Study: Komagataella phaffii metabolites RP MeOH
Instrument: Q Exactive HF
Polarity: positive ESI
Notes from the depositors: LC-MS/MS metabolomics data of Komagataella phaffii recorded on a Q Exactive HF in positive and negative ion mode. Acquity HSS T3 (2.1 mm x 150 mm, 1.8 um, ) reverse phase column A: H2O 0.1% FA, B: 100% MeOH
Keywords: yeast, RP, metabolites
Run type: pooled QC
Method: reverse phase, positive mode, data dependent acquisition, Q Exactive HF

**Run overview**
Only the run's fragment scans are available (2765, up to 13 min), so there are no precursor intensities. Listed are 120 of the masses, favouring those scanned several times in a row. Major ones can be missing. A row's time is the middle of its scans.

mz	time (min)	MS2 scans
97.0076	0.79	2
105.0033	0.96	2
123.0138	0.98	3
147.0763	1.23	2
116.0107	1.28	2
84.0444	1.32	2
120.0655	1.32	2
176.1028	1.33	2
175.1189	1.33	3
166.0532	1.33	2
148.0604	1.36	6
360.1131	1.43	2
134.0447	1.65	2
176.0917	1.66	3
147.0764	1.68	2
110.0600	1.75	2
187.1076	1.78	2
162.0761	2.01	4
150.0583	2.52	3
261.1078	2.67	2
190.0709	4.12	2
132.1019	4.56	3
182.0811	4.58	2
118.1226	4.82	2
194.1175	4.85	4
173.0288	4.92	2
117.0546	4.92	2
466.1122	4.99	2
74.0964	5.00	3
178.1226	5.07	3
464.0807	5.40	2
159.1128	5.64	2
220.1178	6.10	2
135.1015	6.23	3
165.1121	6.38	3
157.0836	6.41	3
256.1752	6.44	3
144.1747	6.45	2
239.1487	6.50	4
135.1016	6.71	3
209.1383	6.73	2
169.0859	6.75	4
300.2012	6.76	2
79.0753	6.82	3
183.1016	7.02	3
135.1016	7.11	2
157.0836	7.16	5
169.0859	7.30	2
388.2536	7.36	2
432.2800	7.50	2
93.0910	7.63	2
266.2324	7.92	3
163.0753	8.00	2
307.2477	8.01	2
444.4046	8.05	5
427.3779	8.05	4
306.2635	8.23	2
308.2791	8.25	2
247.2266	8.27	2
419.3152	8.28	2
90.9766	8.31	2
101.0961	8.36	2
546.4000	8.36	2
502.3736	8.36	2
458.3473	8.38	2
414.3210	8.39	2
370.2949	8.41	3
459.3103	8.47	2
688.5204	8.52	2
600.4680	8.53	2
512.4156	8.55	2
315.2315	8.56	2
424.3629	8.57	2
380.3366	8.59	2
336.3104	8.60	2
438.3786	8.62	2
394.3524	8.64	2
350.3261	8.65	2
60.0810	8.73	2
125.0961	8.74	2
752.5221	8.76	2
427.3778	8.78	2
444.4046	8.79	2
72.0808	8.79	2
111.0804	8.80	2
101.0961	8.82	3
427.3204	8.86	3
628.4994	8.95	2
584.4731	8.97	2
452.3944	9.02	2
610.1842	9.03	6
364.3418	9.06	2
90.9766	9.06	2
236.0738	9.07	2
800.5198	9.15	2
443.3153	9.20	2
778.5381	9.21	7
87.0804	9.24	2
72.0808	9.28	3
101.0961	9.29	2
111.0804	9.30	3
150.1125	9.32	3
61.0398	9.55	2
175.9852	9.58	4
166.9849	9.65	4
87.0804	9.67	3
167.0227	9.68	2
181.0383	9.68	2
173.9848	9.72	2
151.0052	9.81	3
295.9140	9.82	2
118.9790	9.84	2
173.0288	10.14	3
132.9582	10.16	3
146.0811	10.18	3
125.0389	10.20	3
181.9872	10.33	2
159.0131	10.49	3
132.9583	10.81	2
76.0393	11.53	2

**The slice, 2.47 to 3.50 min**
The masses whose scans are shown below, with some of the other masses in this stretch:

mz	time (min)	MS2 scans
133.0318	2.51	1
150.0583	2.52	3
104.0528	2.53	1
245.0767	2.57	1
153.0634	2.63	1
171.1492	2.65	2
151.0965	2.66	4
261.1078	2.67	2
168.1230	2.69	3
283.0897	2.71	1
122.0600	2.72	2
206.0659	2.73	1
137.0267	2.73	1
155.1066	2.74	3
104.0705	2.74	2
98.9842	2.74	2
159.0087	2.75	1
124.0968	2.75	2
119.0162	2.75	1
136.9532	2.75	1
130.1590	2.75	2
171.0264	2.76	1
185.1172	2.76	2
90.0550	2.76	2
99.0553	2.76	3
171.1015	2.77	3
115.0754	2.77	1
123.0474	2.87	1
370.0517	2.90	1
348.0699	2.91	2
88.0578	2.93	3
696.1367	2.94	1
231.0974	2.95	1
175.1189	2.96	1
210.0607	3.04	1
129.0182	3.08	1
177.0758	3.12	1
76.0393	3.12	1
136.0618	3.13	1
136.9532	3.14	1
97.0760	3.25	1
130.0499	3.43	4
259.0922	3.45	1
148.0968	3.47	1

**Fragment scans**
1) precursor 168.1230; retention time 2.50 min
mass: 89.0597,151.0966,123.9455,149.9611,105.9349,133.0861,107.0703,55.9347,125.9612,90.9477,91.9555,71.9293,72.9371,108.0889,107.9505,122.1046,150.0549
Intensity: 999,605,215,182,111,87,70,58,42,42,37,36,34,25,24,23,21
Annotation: Likely formula C6H14O4 ([M+NH4]+, ion C6H18NO4+). Class: Organooxygen compounds.
Peaks:
151.0966: C6H15O4+ (NH3 lost)
133.0861: C6H13O3+ (H2O + NH3 lost)
107.0703: C4H11O3+ (C2H7NO lost)
89.0597: C4H9O2+
Candidates for C6H14O4 [M+NH4]+, with the chance of each:
Triethylene glycol, OCCOCCOCCO (0.50)
not listed (0.50)

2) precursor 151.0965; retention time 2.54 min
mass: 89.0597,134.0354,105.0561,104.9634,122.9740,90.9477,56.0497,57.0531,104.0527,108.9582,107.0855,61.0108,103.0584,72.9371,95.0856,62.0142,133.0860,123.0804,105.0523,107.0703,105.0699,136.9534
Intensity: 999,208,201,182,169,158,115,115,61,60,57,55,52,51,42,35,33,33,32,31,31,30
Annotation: Likely formula C6H14O4 ([M+H]+, ion C6H15O4+).

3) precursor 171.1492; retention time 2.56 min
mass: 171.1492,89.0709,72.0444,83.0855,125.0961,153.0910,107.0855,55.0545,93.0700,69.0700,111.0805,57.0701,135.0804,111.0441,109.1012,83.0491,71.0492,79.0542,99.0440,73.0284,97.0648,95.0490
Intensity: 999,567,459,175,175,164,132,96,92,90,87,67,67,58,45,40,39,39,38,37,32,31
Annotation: Tentatively 3-Cyclohexyl-1,1-dimethylurea, CN(C)C(=O)NC1CCCCC1 or a related isomer (C9H18N2O, [M+H]+). A better scan would help confirm this.
Peaks:
171.1492: C9H19N2O+ (precursor)
125.0961: C8H13O+ (CH6N2 lost)
111.0805: C7H11O+ (C2H8N2 lost)
109.1012: C8H13+ (CH6N2O lost)
107.0855: C8H11+
97.0648: C6H9O+ (C3H10N2 lost)
93.0700: C7H9+
89.0709: C3H9N2O+ (C6H10 lost)
83.0855: C6H11+ (C3H8N2O lost)
83.0491: C5H7O+ (C4H12N2 lost)
79.0542: C6H7+
72.0444: C3H6NO+ (C6H13N lost)
71.0492: C4H7O+
69.0700: C5H9+
57.0701: C4H9+
55.0545: C4H7+
Candidates for C9H18N2O [M+H]+, with the chance of each:
3-Cyclohexyl-1,1-dimethylurea, CN(C)C(=O)NC1CCCCC1 (0.28)
not listed (0.72)

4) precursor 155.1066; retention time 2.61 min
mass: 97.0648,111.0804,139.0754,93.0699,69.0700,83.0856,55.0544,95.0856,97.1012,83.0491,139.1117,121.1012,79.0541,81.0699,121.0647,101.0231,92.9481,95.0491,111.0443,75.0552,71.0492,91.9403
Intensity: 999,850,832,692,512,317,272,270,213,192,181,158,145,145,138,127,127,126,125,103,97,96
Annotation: Likely formula C9H14O2 ([M+H]+, ion C9H15O2+).
Peaks:
139.0754: C8H11O2+ (CH4 lost)
121.0647: C8H9O+
111.0804: C7H11O+ (C2H4O lost)
111.0443: C6H7O2+ (C3H8 lost)
97.1012: C7H13+ (C2H2O2 lost)
97.0648: C6H9O+ (C3H6O lost)
95.0856: C7H11+ (C2H4O2 lost)
95.0491: C6H7O+ (C3H8O lost)
93.0699: C7H9+ (C2H6O2 lost)
83.0856: C6H11+ (C3H4O2 lost)
83.0491: C5H7O+ (C4H8O lost)
81.0699: C6H9+ (C3H6O2 lost)
79.0541: C6H7+ (C3H8O2 lost)
71.0492: C4H7O+ (C5H8O lost)
69.0700: C5H9+ (C4H6O2 lost)
55.0544: C4H7+

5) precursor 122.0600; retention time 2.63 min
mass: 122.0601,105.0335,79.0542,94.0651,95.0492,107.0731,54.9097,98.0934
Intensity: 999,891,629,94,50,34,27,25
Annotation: Ion formula C7H8NO+; adduct and structure open. Class: Benzene and substituted derivatives.
Peaks:
122.0601: C7H8NO+ (precursor)
105.0335: C7H5O+ (NH3 lost)
95.0492: C6H7O+ (HCN lost)
94.0651: C6H8N+ (CO lost)
79.0542: C6H7+ (HNCO lost)

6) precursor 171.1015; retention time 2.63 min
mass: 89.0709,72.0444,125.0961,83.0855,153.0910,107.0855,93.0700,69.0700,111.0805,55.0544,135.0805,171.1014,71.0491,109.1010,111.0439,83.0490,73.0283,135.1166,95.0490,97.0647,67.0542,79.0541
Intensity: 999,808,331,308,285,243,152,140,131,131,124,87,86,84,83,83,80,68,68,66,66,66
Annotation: Likely formula C9H14O3 ([M+H]+, ion C9H15O3+).
Peaks:
171.1014: C9H15O3+ (precursor)
153.0910: C9H13O2+ (H2O lost)
135.0805: C9H11O+ (2 H2O lost)
125.0961: C8H13O+ (CH2O2 lost)
111.0805: C7H11O+ (C2H4O2 lost)
111.0439: C6H7O2+ (C3H8O lost)
109.1010: C8H13+ (CH2O3 lost)
107.0855: C8H11+ (CH2O2 + H2O lost)
97.0647: C6H9O+ (C3H6O2 lost)
95.0490: C6H7O+ (C3H8O2 lost)
93.0700: C7H9+ (C2H6O3 lost)
83.0855: C6H11+ (C3H4O3 lost)
83.0490: C5H7O+ (C4H8O2 lost)
79.0541: C6H7+ (C3H8O3 lost)
73.0283: C3H5O2+ (C6H10O lost)
71.0491: C4H7O+
69.0700: C5H9+
67.0542: C5H7+
55.0544: C4H7+

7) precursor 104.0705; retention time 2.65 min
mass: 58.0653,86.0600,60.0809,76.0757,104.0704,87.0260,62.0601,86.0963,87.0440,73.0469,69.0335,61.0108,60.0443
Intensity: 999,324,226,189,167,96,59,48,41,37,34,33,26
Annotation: Likely formula C4H9NO2 ([M+H]+, ion C4H10NO2+).
Peaks:
104.0704: C4H10NO2+ (precursor)
87.0440: C4H7O2+ (NH3 lost)
86.0600: C4H8NO+ (H2O lost)
76.0757: C3H10NO+ (CO lost)
62.0601: C2H8NO+ (C2H2O lost)
60.0809: C3H10N+ (CO2 lost)
58.0653: C3H8N+ (CH2O2 lost)

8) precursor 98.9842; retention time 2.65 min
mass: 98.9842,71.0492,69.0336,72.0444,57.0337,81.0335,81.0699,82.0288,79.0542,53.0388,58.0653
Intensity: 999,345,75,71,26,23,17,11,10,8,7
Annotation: Formula: undetermined. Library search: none.

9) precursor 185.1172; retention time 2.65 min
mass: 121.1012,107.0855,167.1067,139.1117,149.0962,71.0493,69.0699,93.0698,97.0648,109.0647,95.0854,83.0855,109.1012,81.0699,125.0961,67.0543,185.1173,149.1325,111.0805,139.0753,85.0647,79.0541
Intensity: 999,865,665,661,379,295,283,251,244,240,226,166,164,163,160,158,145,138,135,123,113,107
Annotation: Likely formula C10H16O3 ([M+H]+, ion C10H17O3+).
Peaks:
185.1173: C10H17O3+ (precursor)
167.1067: C10H15O2+ (H2O lost)
149.0962: C10H13O+ (2 H2O lost)
139.1117: C9H15O+ (CH2O2 lost)
139.0753: C8H11O2+ (C2H6O lost)
125.0961: C8H13O+ (C2H4O2 lost)
121.1012: C9H13+ (CH2O2 + H2O lost)
111.0805: C7H11O+ (C3H6O2 lost)
109.1012: C8H13+ (C2H4O3 lost)
109.0647: C7H9O+ (C3H8O2 lost)
107.0855: C8H11+ (C2H6O3 lost)
97.0648: C6H9O+ (C4H8O2 lost)
95.0854: C7H11+ (C3H6O3 lost)
93.0698: C7H9+ (C3H8O3 lost)
85.0647: C5H9O+
83.0855: C6H11+
81.0699: C6H9+
79.0541: C6H7+
71.0493: C4H7O+
69.0699: C5H9+
67.0543: C5H7+

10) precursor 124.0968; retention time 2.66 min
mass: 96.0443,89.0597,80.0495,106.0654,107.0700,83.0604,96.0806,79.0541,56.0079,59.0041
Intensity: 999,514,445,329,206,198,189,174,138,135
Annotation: Likely formula C4H10O3 ([M+NH4]+, ion C4H14NO3+).

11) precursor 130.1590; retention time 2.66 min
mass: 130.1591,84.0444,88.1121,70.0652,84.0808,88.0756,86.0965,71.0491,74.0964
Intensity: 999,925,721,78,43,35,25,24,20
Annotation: Ion formula C8H20N+; adduct and structure open.

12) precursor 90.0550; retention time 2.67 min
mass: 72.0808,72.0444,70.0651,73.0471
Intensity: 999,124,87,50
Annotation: Ion formula C3H8NO2+; adduct and structure open.

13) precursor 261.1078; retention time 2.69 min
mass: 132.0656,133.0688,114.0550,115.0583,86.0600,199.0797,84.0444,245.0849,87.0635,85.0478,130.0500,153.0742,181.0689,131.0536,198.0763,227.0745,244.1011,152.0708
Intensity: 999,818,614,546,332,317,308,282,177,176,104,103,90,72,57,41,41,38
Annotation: Likely formula C10H16N2O6 ([M+H]+, ion C10H17N2O6+).

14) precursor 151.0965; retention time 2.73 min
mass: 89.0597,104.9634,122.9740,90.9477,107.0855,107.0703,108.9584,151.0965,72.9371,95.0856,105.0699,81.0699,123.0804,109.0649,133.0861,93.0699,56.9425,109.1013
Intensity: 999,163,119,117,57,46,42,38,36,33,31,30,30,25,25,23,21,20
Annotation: Tentatively Triethylene glycol, OCCOCCOCCO (C6H14O4, [M+H]+). Class: Organooxygen compounds.
Peaks:
151.0965: C6H15O4+ (precursor)
107.0703: C4H11O3+ (C2H4O lost)
89.0597: C4H9O2+ (C2H6O2 lost)
Candidates for C6H14O4 [M+H]+, with the chance of each:
Triethylene glycol, OCCOCCOCCO (0.50)
not listed (0.50)

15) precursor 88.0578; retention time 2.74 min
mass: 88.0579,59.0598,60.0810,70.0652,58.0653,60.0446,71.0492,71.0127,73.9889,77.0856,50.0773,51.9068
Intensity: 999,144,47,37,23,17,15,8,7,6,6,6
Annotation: Formula: undetermined. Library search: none.

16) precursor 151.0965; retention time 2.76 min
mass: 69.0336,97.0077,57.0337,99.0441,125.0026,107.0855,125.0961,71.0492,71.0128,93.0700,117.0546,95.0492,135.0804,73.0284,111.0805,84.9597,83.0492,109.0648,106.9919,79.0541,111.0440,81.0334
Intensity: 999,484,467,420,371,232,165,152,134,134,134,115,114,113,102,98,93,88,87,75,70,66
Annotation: Likely formula C6H14O4 ([M+H]+, ion C6H15O4+).
Peaks:
117.0546: C5H9O3+
99.0441: C5H7O2+
83.0492: C5H7O+
81.0334: C5H5O+
79.0541: C6H7+
73.0284: C3H5O2+
71.0492: C4H7O+
71.0128: C3H3O2+
69.0336: C4H5O+
57.0337: C3H5O+

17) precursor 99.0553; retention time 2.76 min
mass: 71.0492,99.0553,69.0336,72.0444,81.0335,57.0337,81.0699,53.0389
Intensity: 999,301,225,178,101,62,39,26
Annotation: Likely formula C4H6N2O ([M+H]+, ion C4H7N2O+).

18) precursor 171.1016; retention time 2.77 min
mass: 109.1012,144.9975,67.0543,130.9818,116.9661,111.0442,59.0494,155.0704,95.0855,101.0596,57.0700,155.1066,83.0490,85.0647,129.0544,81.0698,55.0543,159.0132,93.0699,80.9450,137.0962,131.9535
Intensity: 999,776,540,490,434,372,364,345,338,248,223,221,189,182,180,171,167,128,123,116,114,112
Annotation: Likely formula C9H14O3 ([M+H]+, ion C9H15O3+).
Peaks:
155.0704: C8H11O3+ (CH4 lost)
129.0544: C6H9O3+ (C3H6 lost)
111.0442: C6H7O2+ (C3H8O lost)
109.1012: C8H13+ (CH2O3 lost)
101.0596: C5H9O2+ (C4H6O lost)
95.0855: C7H11+ (C2H4O3 lost)
93.0699: C7H9+ (C2H6O3 lost)
85.0647: C5H9O+ (C4H6O2 lost)
83.0490: C5H7O+ (C4H8O2 lost)
81.0698: C6H9+ (C3H6O3 lost)
67.0543: C5H7+
59.0494: C3H7O+
57.0700: C4H9+
55.0543: C4H7+

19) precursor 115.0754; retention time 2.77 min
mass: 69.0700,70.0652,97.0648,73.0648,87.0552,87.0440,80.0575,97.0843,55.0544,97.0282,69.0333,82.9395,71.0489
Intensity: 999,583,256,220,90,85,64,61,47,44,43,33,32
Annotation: Neutral losses: H2O to 97.0648, C2H2O to 73.0648, CH2O2 to 69.0700. Low-mass fragments fit 97.0648 C6H9O+, 87.0552 C3H7N2O+, 87.0440 C4H7O2+, 73.0648 C4H9O+, 70.0652 C4H8N+, 69.0700 C5H9+. Formula: undetermined. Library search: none.

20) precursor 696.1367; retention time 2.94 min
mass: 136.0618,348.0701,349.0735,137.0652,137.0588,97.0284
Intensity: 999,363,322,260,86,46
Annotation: Ion formula probably C20H29N10O14P2+. What was isolated is the M+1 isotope of that ion.

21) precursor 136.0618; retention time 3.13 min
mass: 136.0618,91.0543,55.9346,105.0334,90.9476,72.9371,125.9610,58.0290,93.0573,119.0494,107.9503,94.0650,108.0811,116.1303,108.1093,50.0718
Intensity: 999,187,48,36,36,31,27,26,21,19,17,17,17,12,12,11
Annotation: Ion formula C5H6N5+; adduct and structure open.

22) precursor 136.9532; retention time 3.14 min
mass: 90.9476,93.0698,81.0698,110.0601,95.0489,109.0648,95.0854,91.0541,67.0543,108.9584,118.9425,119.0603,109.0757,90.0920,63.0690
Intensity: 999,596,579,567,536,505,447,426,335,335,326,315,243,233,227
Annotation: Reads as iron adduct ion (FeCH5O4+).

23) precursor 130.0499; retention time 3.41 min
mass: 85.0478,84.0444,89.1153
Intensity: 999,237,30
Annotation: Ion formula C5H8NO3+; adduct and structure open. Much of the strong signal is not assigned to this ion.

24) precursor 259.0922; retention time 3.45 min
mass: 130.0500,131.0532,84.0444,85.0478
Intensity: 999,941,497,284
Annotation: Ion formula C10H15N2O6+; adduct and structure open.
Peaks:
130.0500: C5H8NO3+
84.0444: C4H6NO+

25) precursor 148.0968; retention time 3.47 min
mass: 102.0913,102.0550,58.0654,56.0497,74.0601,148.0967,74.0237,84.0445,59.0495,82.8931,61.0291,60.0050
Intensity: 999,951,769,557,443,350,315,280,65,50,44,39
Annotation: Ion formula C6H14NO3+; adduct and structure open. Class: Carboxylic acids and derivatives.
Peaks:
148.0967: C6H14NO3+ (precursor)
102.0913: C5H12NO+ (CH2O2 lost)
102.0550: C4H8NO2+ (C2H6O lost)
84.0445: C4H6NO+
74.0601: C3H8NO+ (C3H6O2 lost)
74.0237: C2H4NO2+ (C4H10O lost)
61.0291: C2H5O2+ (C4H9NO lost)
59.0495: C3H7O+ (C3H7NO2 lost)
58.0654: C3H8N+ (C3H6O3 lost)
56.0497: C3H6N+ (C3H8O3 lost)

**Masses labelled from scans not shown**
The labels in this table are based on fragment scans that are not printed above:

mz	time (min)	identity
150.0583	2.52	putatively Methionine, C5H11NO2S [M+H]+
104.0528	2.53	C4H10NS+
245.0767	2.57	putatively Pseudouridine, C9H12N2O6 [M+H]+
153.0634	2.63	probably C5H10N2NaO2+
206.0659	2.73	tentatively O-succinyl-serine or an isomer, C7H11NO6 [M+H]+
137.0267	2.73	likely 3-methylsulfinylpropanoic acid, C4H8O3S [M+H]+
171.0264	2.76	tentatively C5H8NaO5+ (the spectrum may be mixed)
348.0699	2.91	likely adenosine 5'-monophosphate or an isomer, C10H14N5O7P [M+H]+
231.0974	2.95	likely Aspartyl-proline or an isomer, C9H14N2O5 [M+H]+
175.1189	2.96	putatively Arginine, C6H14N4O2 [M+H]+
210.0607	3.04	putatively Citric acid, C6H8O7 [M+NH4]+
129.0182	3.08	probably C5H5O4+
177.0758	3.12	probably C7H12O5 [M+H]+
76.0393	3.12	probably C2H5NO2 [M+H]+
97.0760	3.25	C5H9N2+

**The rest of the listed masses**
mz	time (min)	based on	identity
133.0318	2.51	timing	probably [M+H-NH3]+ of the molecule that gives 150.0583 (putatively Methionine)
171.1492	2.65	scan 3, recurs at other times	tentatively 3-Cyclohexyl-1,1-dimethylurea or an isomer, C9H18N2O [M+H]+ (perhaps background, or a peak's tail)
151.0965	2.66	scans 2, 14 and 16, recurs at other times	tentatively Triethylene glycol, C6H14O4 [M+H]+, usually a lab contaminant (perhaps background, or a peak's tail)
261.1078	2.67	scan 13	probably C10H16N2O6 [M+H]+
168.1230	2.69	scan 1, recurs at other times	probably C6H14O4 [M+NH4]+ (perhaps background, or a peak's tail)
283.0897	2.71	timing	probably [M+Na]+ of the molecule that gives 261.1078 (C10H16N2O6)
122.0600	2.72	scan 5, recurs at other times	C7H8NO+ (perhaps background, or a peak's tail)
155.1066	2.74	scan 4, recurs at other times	probably C9H14O2 [M+H]+ (perhaps background, or a peak's tail)
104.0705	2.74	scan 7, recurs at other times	probably C4H9NO2 [M+H]+ (perhaps background, or a peak's tail)
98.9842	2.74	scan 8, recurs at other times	unknown (perhaps background, or a peak's tail)
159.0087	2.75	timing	probably [M+Na]+ of the molecule that gives 137.0267 (likely 3-methylsulfinylpropanoic acid)
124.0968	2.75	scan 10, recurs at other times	probably C4H10O3 [M+NH4]+ (perhaps background, or a peak's tail)
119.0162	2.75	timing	probably [M+H-H2O]+ of the molecule that gives 137.0267 (likely 3-methylsulfinylpropanoic acid)
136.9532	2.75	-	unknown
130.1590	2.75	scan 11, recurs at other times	probably C8H20N+ (perhaps background, or a peak's tail)
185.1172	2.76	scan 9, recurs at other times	probably C10H16O3 [M+H]+ (perhaps background, or a peak's tail)
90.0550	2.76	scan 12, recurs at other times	probably C3H8NO2+ (perhaps background, or a peak's tail)
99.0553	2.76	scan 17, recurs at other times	probably C4H6N2O [M+H]+ (perhaps background, or a peak's tail)
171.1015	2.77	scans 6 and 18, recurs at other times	probably C9H14O3 [M+H]+ (perhaps background, or a peak's tail)
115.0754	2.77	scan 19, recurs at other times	unknown (perhaps background, or a peak's tail)
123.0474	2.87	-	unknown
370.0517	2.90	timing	probably [M+Na]+ of the molecule that gives 348.0699 (likely adenosine 5'-monophosphate or an isomer)
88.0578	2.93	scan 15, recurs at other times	unknown (perhaps background, or a peak's tail)
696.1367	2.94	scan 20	perhaps an isotope peak of C20H29N10O14P2+
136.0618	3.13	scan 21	probably C5H6N5+
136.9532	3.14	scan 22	probably an iron adduct ion
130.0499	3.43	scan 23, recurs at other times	probably C5H8NO3+ (the spectrum may be mixed) (perhaps background, or a peak's tail)
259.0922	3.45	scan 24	C10H15N2O6+
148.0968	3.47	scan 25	C6H14NO3+

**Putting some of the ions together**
- At 2.52 min, 2 masses probably come from one molecule, putatively Methionine (C5H11NO2S): 150.0583 [M+H]+ and 133.0318 [M+H-NH3]+.
- At 2.67 min, 2 masses probably come from one molecule, C10H16N2O6: 261.1078 [M+H]+ and 283.0897 [M+Na]+.
- At 2.73 min, 3 masses probably come from one molecule, likely 3-methylsulfinylpropanoic acid (C4H8O3S): 137.0267 [M+H]+, 159.0087 [M+Na]+ and 119.0162 [M+H-H2O]+.
- At 2.91 min, 2 masses probably come from one molecule, likely adenosine 5'-monophosphate or an isomer (C10H14N5O7P): 348.0699 [M+H]+ and 370.0517 [M+Na]+.